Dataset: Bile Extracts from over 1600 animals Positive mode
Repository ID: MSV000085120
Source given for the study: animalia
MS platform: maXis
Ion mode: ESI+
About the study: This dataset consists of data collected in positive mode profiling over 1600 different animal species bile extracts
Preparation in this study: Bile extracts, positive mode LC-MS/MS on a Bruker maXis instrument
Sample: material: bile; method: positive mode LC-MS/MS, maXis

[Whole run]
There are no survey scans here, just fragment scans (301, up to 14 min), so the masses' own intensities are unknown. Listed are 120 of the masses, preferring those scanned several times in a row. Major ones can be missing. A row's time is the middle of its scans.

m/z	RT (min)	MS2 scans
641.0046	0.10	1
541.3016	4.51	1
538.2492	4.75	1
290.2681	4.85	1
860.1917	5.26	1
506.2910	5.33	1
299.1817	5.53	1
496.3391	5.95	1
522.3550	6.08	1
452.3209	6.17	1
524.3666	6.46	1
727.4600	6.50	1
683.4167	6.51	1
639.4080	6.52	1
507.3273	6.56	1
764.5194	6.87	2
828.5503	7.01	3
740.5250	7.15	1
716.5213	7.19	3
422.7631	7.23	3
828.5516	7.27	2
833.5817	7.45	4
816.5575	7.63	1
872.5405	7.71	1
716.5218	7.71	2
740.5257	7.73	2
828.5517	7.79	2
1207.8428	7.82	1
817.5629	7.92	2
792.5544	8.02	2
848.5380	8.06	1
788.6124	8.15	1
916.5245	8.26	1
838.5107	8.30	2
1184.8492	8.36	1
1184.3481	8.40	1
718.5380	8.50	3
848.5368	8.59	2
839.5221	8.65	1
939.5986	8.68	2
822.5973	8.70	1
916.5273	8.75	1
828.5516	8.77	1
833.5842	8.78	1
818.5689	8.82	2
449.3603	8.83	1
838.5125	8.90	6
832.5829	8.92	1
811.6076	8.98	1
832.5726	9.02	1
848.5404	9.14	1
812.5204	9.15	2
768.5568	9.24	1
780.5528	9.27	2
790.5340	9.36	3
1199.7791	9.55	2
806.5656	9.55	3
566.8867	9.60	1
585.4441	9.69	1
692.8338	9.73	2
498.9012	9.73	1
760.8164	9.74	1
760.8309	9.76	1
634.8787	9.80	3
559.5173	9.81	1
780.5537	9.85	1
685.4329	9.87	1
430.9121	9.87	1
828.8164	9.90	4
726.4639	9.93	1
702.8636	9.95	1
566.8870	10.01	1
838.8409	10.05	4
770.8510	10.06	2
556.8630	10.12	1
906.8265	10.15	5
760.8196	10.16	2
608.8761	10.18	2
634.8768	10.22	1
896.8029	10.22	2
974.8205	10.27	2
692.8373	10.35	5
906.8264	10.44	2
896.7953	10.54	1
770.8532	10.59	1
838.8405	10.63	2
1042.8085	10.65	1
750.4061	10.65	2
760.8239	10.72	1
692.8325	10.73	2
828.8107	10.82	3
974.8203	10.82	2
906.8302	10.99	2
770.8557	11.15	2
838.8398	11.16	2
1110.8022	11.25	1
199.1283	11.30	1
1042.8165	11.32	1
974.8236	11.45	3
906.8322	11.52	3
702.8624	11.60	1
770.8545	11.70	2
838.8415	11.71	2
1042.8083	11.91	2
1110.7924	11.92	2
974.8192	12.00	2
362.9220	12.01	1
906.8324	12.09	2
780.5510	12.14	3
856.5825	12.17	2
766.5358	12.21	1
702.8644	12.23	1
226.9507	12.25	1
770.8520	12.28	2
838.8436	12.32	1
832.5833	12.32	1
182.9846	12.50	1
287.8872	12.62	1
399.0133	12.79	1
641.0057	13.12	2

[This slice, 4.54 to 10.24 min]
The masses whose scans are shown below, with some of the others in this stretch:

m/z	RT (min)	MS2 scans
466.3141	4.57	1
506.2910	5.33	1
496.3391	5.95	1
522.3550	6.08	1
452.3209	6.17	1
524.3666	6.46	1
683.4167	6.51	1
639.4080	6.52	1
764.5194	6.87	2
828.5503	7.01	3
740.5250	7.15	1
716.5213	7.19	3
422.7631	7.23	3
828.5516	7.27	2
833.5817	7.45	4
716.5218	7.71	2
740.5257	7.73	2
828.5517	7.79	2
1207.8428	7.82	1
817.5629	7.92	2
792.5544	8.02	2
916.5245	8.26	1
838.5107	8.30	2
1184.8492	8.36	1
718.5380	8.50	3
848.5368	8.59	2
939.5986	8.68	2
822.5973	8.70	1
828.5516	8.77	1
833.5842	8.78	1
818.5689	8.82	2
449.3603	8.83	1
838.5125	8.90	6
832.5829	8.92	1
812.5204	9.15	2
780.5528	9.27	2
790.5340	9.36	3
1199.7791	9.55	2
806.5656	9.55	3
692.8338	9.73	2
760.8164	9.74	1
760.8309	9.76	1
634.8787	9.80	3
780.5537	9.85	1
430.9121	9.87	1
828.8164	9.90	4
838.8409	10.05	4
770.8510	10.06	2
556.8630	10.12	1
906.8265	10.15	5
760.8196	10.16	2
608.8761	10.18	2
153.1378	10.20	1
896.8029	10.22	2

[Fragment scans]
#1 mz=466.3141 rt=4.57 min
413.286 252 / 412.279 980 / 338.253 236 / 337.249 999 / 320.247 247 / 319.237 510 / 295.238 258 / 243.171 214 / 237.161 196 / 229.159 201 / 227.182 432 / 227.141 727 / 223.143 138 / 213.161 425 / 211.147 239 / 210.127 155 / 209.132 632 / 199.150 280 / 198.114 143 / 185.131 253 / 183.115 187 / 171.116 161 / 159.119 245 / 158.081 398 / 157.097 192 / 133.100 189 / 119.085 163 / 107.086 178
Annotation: Formula C26H43NO6, ion [M+H]+. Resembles glycocholic acid (CC(CCC(=O)NCC(=O)O)C1CCC2C3C(O)CC4CC(O)CCC4(C)C3CC(O)C12C) but not peak for peak; possibly an isomer.
Peak assignments:
  107.086: C8H11+
  119.085: C9H11+
  133.100: C10H13+
  158.081: C7H12NO3+
  171.116: C13H15+
  183.115: C14H15+
  185.131: C14H17+
  209.132: C16H17+
  211.147: C16H19+
  227.141: C16H19O+
  229.159: C16H21O+
  337.249: C24H33O+
  413.286: C23H41O6+ (loss of C3H3N)

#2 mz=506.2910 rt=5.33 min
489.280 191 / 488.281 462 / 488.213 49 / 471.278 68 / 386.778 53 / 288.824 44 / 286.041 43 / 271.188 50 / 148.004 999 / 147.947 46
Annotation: Likely formula C26H45NO5S ([M+Na]+, ion C26H45NNaO5S+). (p = 0.97). Likely class: Steroids and steroid derivatives.
Peak assignments:
  488.281: C26H43NNaO4S+ (loss of H2O)
Ranked candidates for C26H45NO5S [M+Na]+:
  CC(CCC(=O)NCCS(=O)(=O)O)C1CCC2C3C(O)CC4CCCCC4(C)C3CCC12C (0.08)
  CC(CCC(=O)NCCS(=O)(=O)O)C1CCC2C3CCC4CC(O)CCC4(C)C3CC(C)C12 (0.04)
  other (0.88)

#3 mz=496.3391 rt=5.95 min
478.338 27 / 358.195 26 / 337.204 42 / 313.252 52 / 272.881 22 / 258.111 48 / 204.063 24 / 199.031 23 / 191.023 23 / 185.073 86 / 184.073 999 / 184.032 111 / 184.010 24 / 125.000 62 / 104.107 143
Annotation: Level 3: LPC 16:0 | C24H50NO7P | [M+H]+. The spectrum gives chain length, not branching or attachment site.
Peak assignments:
  104.107: C5H14NO+
  125.000: C2H6O4P+
  184.073: C5H15NO4P+
  313.252: C22H33O+

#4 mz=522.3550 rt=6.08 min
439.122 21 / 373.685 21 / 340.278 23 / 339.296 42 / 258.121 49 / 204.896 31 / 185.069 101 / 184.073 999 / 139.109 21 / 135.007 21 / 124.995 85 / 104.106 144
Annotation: lysophosphatidylcholine; LPC 18:1; C26H52NO7P; [M+H]+.
Peak assignments:
  104.106: C5H14NO+
  184.073: C5H15NO4P+

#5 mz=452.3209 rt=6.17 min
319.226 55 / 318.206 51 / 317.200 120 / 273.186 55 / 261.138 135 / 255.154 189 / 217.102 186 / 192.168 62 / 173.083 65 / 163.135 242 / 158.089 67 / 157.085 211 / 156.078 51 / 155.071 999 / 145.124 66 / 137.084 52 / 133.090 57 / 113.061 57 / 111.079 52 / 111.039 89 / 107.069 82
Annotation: Composition C22H46NO8+; not identified further. (p = 1.00).
Peak assignments:
  107.069: C4H11O3+
  111.079: C7H11O+
  155.071: C8H11O3+
  157.085: C8H13O3+
  319.226: C20H31O3+

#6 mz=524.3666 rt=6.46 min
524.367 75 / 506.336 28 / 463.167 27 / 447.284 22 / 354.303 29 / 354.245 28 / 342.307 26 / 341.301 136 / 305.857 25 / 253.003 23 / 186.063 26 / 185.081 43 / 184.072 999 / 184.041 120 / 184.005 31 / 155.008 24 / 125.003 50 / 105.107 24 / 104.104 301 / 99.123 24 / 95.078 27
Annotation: Composition C26H55NO7P+; not identified further. (p = 1.00).
Peak assignments:
  184.072: C5H15NO4P+
  185.081: C9H13O4+
  524.367: C26H55NO7P+ precursor

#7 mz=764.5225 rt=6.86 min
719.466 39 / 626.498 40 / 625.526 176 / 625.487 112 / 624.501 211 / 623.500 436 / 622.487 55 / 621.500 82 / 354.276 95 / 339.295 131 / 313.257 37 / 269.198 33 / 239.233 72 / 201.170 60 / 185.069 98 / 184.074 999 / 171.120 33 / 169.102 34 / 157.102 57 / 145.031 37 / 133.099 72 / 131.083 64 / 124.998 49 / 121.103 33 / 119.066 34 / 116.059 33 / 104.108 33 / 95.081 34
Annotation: Composition C43H75NO8P+; not identified further. (p = 0.95).
Peak assignments:
  157.102: C12H13+
  184.074: C5H15NO4P+
  621.500: C38H70O4P+
  625.487: C40H65O5+

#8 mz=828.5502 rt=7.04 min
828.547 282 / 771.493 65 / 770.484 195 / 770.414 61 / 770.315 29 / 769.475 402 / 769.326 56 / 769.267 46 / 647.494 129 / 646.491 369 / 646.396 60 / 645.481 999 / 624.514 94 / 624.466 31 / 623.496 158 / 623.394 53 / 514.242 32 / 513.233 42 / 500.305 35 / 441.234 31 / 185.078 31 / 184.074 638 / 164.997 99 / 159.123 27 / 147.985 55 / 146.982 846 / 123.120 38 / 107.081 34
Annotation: Composition C46H80NNaO8P+; not identified further. (p = 0.98).
Peak assignments:
  769.475: C43H71NaO8P+ (loss of C3H9N)
  771.493: C43H73NaO8P+ (loss of C3H7N)
  828.547: C46H80NNaO8P+ precursor

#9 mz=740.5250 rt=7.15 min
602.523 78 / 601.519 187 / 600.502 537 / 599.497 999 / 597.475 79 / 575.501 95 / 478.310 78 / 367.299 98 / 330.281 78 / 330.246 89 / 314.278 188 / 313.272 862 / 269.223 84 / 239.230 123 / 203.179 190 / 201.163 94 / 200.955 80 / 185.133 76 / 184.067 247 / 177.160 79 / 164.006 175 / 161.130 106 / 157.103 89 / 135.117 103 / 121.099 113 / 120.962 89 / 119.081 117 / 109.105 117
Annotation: Composition C41H75NO8P+; not identified further. (p = 0.96).
Peak assignments:
  135.117: C10H15+
  185.133: C14H17+
  201.163: C15H21+
  203.179: C15H23+
  313.272: C19H37O3+
  330.281: C22H36NO+
  478.310: C27H45NO4P+
  575.501: C37H67O4+
  601.519: C39H69O4+

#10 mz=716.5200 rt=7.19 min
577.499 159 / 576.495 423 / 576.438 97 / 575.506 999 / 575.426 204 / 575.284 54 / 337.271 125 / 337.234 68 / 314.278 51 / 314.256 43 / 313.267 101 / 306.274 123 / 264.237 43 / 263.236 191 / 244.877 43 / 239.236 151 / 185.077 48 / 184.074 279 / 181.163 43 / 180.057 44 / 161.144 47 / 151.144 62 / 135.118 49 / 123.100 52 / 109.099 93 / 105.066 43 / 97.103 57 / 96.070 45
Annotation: Composition C39H75NO8P+; not identified further. (p = 0.98).
Peak assignments:
  239.236: C16H31O+
  263.236: C18H31O+
  337.234: C20H33O4+
  337.271: C21H37O3+
  575.506: C37H67O4+
  576.438: C31H63NO6P+

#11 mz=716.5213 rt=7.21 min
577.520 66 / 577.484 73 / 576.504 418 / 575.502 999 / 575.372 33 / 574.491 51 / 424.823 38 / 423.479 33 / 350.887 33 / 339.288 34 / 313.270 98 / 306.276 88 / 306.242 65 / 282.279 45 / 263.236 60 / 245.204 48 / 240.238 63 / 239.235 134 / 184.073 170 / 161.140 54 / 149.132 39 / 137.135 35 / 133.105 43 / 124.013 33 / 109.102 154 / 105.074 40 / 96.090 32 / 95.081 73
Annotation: Composition C39H75NO8P+; not identified further. (p = 1.00).
Peak assignments:
  109.102: C8H13+
  184.073: C5H15NO4P+
  239.235: C16H31O+
  263.236: C18H31O+
  282.279: C18H36NO+
  306.242: C19H32NO2+
  306.276: C20H36NO+
  574.491: C33H69NO4P+
  575.502: C37H67O4+
  577.484: C36H65O5+
  577.520: C37H69O4+

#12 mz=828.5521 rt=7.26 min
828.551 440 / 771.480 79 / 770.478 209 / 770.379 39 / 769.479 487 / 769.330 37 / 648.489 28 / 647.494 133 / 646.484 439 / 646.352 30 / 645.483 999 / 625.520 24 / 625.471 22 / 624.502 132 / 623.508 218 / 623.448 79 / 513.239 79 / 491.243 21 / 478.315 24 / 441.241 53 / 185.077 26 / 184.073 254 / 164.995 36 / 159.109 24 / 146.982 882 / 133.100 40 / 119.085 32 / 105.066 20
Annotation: Composition C46H80NNaO8P+; not identified further. (p = 0.98).
Peak assignments:
  146.982: C2H5NaO4P+
  513.239: C27H39NaO6P+
  769.479: C43H71NaO8P+ (loss of C3H9N)
  770.478: C42H70NNaO8P+ (loss of C4H10)
  828.551: C46H80NNaO8P+ precursor

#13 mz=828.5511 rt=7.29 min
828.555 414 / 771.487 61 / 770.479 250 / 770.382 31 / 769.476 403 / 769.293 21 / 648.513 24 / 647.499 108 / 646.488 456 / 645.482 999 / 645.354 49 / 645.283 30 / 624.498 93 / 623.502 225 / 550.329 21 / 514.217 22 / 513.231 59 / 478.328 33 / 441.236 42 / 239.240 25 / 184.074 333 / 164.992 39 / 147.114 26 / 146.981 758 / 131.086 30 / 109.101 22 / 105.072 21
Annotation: Composition C46H80NNaO8P+; not identified further. (p = 0.98).
Peak assignments:
  146.981: C2H5NaO4P+
  645.354: C34H55NaO8P+
  769.476: C43H71NaO8P+ (loss of C3H9N)
  770.479: C42H70NNaO8P+ (loss of C4H10)
  771.487: C43H73NaO8P+ (loss of C3H7N)
  828.555: C46H80NNaO8P+ precursor

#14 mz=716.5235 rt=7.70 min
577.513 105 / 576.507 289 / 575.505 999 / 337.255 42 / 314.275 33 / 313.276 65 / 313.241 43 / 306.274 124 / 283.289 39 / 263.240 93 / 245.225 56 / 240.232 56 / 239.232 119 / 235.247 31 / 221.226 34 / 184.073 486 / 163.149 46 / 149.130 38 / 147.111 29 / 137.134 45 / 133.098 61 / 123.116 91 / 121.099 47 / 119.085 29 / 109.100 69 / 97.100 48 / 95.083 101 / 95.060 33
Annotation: Composition C39H75NO8P+; not identified further. (p = 1.00). Likely class: Glycerophospholipids.
Peak assignments:
  97.100: C7H13+
  109.100: C8H13+
  123.116: C9H15+
  137.134: C10H17+
  163.149: C12H19+
  184.073: C5H15NO4P+
  240.232: C15H30NO+
  245.225: C18H29+
  575.505: C37H67O4+

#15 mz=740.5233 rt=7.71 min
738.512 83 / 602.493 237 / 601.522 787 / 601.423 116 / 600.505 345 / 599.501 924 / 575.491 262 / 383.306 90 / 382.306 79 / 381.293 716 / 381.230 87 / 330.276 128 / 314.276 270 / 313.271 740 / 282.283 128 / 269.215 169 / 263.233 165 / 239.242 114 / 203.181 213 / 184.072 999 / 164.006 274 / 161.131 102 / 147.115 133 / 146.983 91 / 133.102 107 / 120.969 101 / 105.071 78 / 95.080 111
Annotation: Composition C41H75NO8P+; not identified further. (p = 0.98). Likely class: Glycerophospholipids.
Peak assignments:
  105.071: C8H9+
  120.969: C2H2O4P+
  133.102: C10H13+
  146.983: C4H4O4P+
  184.072: C5H15NO4P+
  203.181: C15H23+
  313.271: C19H37O3+
  599.501: C39H67O4+
  601.423: C33H62O7P+
  601.522: C39H69O4+

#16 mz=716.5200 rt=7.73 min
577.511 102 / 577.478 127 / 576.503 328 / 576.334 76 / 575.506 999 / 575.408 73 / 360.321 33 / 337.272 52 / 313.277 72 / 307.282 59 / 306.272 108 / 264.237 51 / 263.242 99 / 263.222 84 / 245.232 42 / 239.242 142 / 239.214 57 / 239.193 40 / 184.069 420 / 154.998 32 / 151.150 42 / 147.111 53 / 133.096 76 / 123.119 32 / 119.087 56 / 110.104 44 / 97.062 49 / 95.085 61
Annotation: Composition C39H75NO8P+; not identified further. (p = 1.00).
Peak assignments:
  95.085: C7H11+
  263.222: C14H31O4+
  337.272: C21H37O3+
  575.408: C31H60O7P+
  575.506: C37H67O4+

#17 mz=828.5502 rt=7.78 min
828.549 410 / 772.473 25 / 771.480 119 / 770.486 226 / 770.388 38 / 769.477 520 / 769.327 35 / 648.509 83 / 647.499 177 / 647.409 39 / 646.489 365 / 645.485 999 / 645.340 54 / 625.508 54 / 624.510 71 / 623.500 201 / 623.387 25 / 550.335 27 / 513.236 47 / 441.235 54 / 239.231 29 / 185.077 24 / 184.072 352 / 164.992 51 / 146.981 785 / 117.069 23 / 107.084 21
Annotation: Composition C46H80NNaO8P+; not identified further. (p = 0.98). Likely class: Glycerophospholipids.
Peak assignments:
  146.981: C2H5NaO4P+
  164.992: C2H7NaO5P+
  513.236: C27H39NaO6P+
  769.477: C43H71NaO8P+ (loss of C3H9N)
  828.549: C46H80NNaO8P+ precursor

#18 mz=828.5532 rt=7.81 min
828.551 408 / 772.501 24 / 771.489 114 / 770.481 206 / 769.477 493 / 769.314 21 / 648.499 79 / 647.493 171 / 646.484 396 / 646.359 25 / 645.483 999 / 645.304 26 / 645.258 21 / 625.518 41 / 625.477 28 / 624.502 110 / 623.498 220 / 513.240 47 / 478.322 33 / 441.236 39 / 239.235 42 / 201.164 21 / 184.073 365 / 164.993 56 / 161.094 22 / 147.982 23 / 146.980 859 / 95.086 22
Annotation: Composition C46H80NNaO8P+; not identified further. (p = 0.98). Likely class: Glycerophospholipids.
Peak assignments:
  239.235: C16H31O+
  769.477: C43H71NaO8P+ (loss of C3H9N)
  771.489: C43H73NaO8P+ (loss of C3H7N)
  828.551: C46H80NNaO8P+ precursor

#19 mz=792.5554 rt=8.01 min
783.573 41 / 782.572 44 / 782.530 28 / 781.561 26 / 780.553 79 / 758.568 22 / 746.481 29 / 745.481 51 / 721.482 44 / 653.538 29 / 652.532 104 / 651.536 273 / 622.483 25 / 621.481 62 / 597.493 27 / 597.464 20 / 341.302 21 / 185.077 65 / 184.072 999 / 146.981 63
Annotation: Composition C45H79NO8P+; not identified further. (p = 0.97).
Peak assignments:
  184.072: C5H15NO4P+
  621.481: C34H70O7P+
  651.536: C43H71O4+
  721.482: C41H70O8P+ (loss of C4H9N)

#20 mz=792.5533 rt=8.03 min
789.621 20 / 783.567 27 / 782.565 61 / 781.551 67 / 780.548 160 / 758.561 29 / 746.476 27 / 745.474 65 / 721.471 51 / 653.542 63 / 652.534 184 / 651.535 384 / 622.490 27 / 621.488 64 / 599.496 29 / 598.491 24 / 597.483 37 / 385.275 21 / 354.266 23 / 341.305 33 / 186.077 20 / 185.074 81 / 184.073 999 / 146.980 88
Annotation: Composition C45H79NO8P+; not identified further. (p = 0.97).
Peak assignments:
  184.073: C5H15NO4P+
  651.535: C43H71O4+

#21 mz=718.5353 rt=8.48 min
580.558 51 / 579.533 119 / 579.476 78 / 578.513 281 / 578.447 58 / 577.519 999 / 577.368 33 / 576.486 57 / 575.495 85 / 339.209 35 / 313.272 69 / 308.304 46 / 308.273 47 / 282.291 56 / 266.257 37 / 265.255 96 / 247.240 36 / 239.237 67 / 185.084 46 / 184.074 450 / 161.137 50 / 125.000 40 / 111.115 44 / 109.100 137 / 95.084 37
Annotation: Composition C39H77NO8P+; not identified further. (p = 1.00). Likely class: Glycerophospholipids.
Peak assignments:
  109.100: C8H13+
  111.115: C8H15+
  125.000: C2H6O4P+
  239.237: C16H31O+
  265.255: C18H33O+
  313.272: C19H37O3+
  577.519: C37H69O4+
  578.513: C36H68NO4+
  579.476: C32H68O6P+
  579.533: C37H71O4+

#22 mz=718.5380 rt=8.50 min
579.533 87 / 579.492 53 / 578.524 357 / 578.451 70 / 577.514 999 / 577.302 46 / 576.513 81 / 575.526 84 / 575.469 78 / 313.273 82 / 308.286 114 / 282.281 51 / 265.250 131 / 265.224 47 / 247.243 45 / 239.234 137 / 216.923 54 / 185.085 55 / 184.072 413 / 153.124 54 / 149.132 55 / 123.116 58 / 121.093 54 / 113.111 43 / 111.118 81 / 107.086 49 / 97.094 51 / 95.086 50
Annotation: Composition C39H77NO8P+; not identified further. (p = 1.00). Likely class: Glycerophospholipids.
Peak assignments:
  95.086: C7H11+
  107.086: C8H11+
  111.118: C8H15+
  123.116: C9H15+
  149.132: C11H17+
  184.072: C5H15NO4P+
  239.234: C16H31O+
  247.243: C18H31+
  265.250: C18H33O+
  282.281: C18H36NO+
  313.273: C19H37O3+
  575.469: C36H63O5+
  577.514: C37H69O4+
  578.451: C31H65NO6P+
  578.524: C33H73NO4P+
  579.533: C37H71O4+

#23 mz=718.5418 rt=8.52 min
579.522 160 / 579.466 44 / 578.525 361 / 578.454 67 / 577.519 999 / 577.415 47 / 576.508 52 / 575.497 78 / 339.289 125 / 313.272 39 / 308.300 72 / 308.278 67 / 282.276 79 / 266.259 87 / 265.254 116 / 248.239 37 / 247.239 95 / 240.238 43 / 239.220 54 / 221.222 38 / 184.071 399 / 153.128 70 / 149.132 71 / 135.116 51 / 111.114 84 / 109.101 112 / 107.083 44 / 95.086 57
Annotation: Composition C39H77NO8P+; not identified further. (p = 1.00).
Peak assignments:
  95.086: C7H11+
  109.101: C8H13+
  135.116: C10H15+
  149.132: C11H17+
  153.128: C10H17O+
  184.071: C5H15NO4P+
  265.254: C18H33O+
  282.276: C18H36NO+
  339.289: C21H39O3+
  576.508: C33H71NO4P+
  577.519: C37H69O4+
  578.454: C31H65NO6P+

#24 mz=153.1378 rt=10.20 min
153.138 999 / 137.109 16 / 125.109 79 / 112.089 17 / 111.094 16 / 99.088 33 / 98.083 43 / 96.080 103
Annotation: Composition C9H17N2+; not identified further. (p = 1.00).
Peak assignments:
  96.080: C6H10N+ (loss of C3H7N)
  125.109: C7H13N2+ (loss of C2H4)
  153.138: C9H17N2+ precursor

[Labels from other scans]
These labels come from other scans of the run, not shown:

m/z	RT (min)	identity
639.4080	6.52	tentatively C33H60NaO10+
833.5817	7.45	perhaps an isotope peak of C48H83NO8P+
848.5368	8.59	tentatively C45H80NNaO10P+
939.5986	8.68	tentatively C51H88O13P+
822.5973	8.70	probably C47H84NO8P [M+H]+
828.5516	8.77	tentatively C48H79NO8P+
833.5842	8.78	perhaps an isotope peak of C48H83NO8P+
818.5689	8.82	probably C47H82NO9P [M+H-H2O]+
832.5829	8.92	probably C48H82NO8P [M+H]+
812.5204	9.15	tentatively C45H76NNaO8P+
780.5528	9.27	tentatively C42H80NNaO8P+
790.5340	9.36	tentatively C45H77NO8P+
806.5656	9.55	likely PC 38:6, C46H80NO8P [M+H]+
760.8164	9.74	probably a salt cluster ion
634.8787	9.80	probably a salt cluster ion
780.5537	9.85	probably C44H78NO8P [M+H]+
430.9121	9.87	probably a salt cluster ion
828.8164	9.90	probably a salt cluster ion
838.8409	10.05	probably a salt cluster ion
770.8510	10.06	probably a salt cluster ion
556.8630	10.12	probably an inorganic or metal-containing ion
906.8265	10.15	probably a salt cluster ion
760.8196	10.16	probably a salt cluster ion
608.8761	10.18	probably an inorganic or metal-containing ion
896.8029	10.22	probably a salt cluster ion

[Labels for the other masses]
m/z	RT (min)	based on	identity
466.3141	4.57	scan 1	tentatively glycocholic acid or an isomer, C26H43NO6 [M+H]+
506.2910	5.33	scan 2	probably C26H45NO5S [M+Na]+
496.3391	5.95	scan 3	LPC 16:0, C24H50NO7P [M+H]+
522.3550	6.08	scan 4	LPC 18:1, C26H52NO7P [M+H]+
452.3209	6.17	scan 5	C22H46NO8+
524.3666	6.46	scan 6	C26H55NO7P+
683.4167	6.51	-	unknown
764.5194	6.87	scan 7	C43H75NO8P+
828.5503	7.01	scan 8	C46H80NNaO8P+
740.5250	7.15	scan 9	C41H75NO8P+
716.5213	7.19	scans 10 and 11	C39H75NO8P+
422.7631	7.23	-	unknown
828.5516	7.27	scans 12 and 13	C46H80NNaO8P+
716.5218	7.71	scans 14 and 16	C39H75NO8P+
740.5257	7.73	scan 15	C41H75NO8P+
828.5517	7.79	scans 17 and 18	C46H80NNaO8P+
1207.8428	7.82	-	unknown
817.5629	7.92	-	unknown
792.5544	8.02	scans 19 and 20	C45H79NO8P+
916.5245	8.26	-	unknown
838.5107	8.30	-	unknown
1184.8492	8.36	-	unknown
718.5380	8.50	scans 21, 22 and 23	C39H77NO8P+
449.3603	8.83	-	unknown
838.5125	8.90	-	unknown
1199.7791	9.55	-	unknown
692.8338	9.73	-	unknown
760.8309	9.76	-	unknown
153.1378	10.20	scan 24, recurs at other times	C9H17N2+ (perhaps background, or a peak's tail)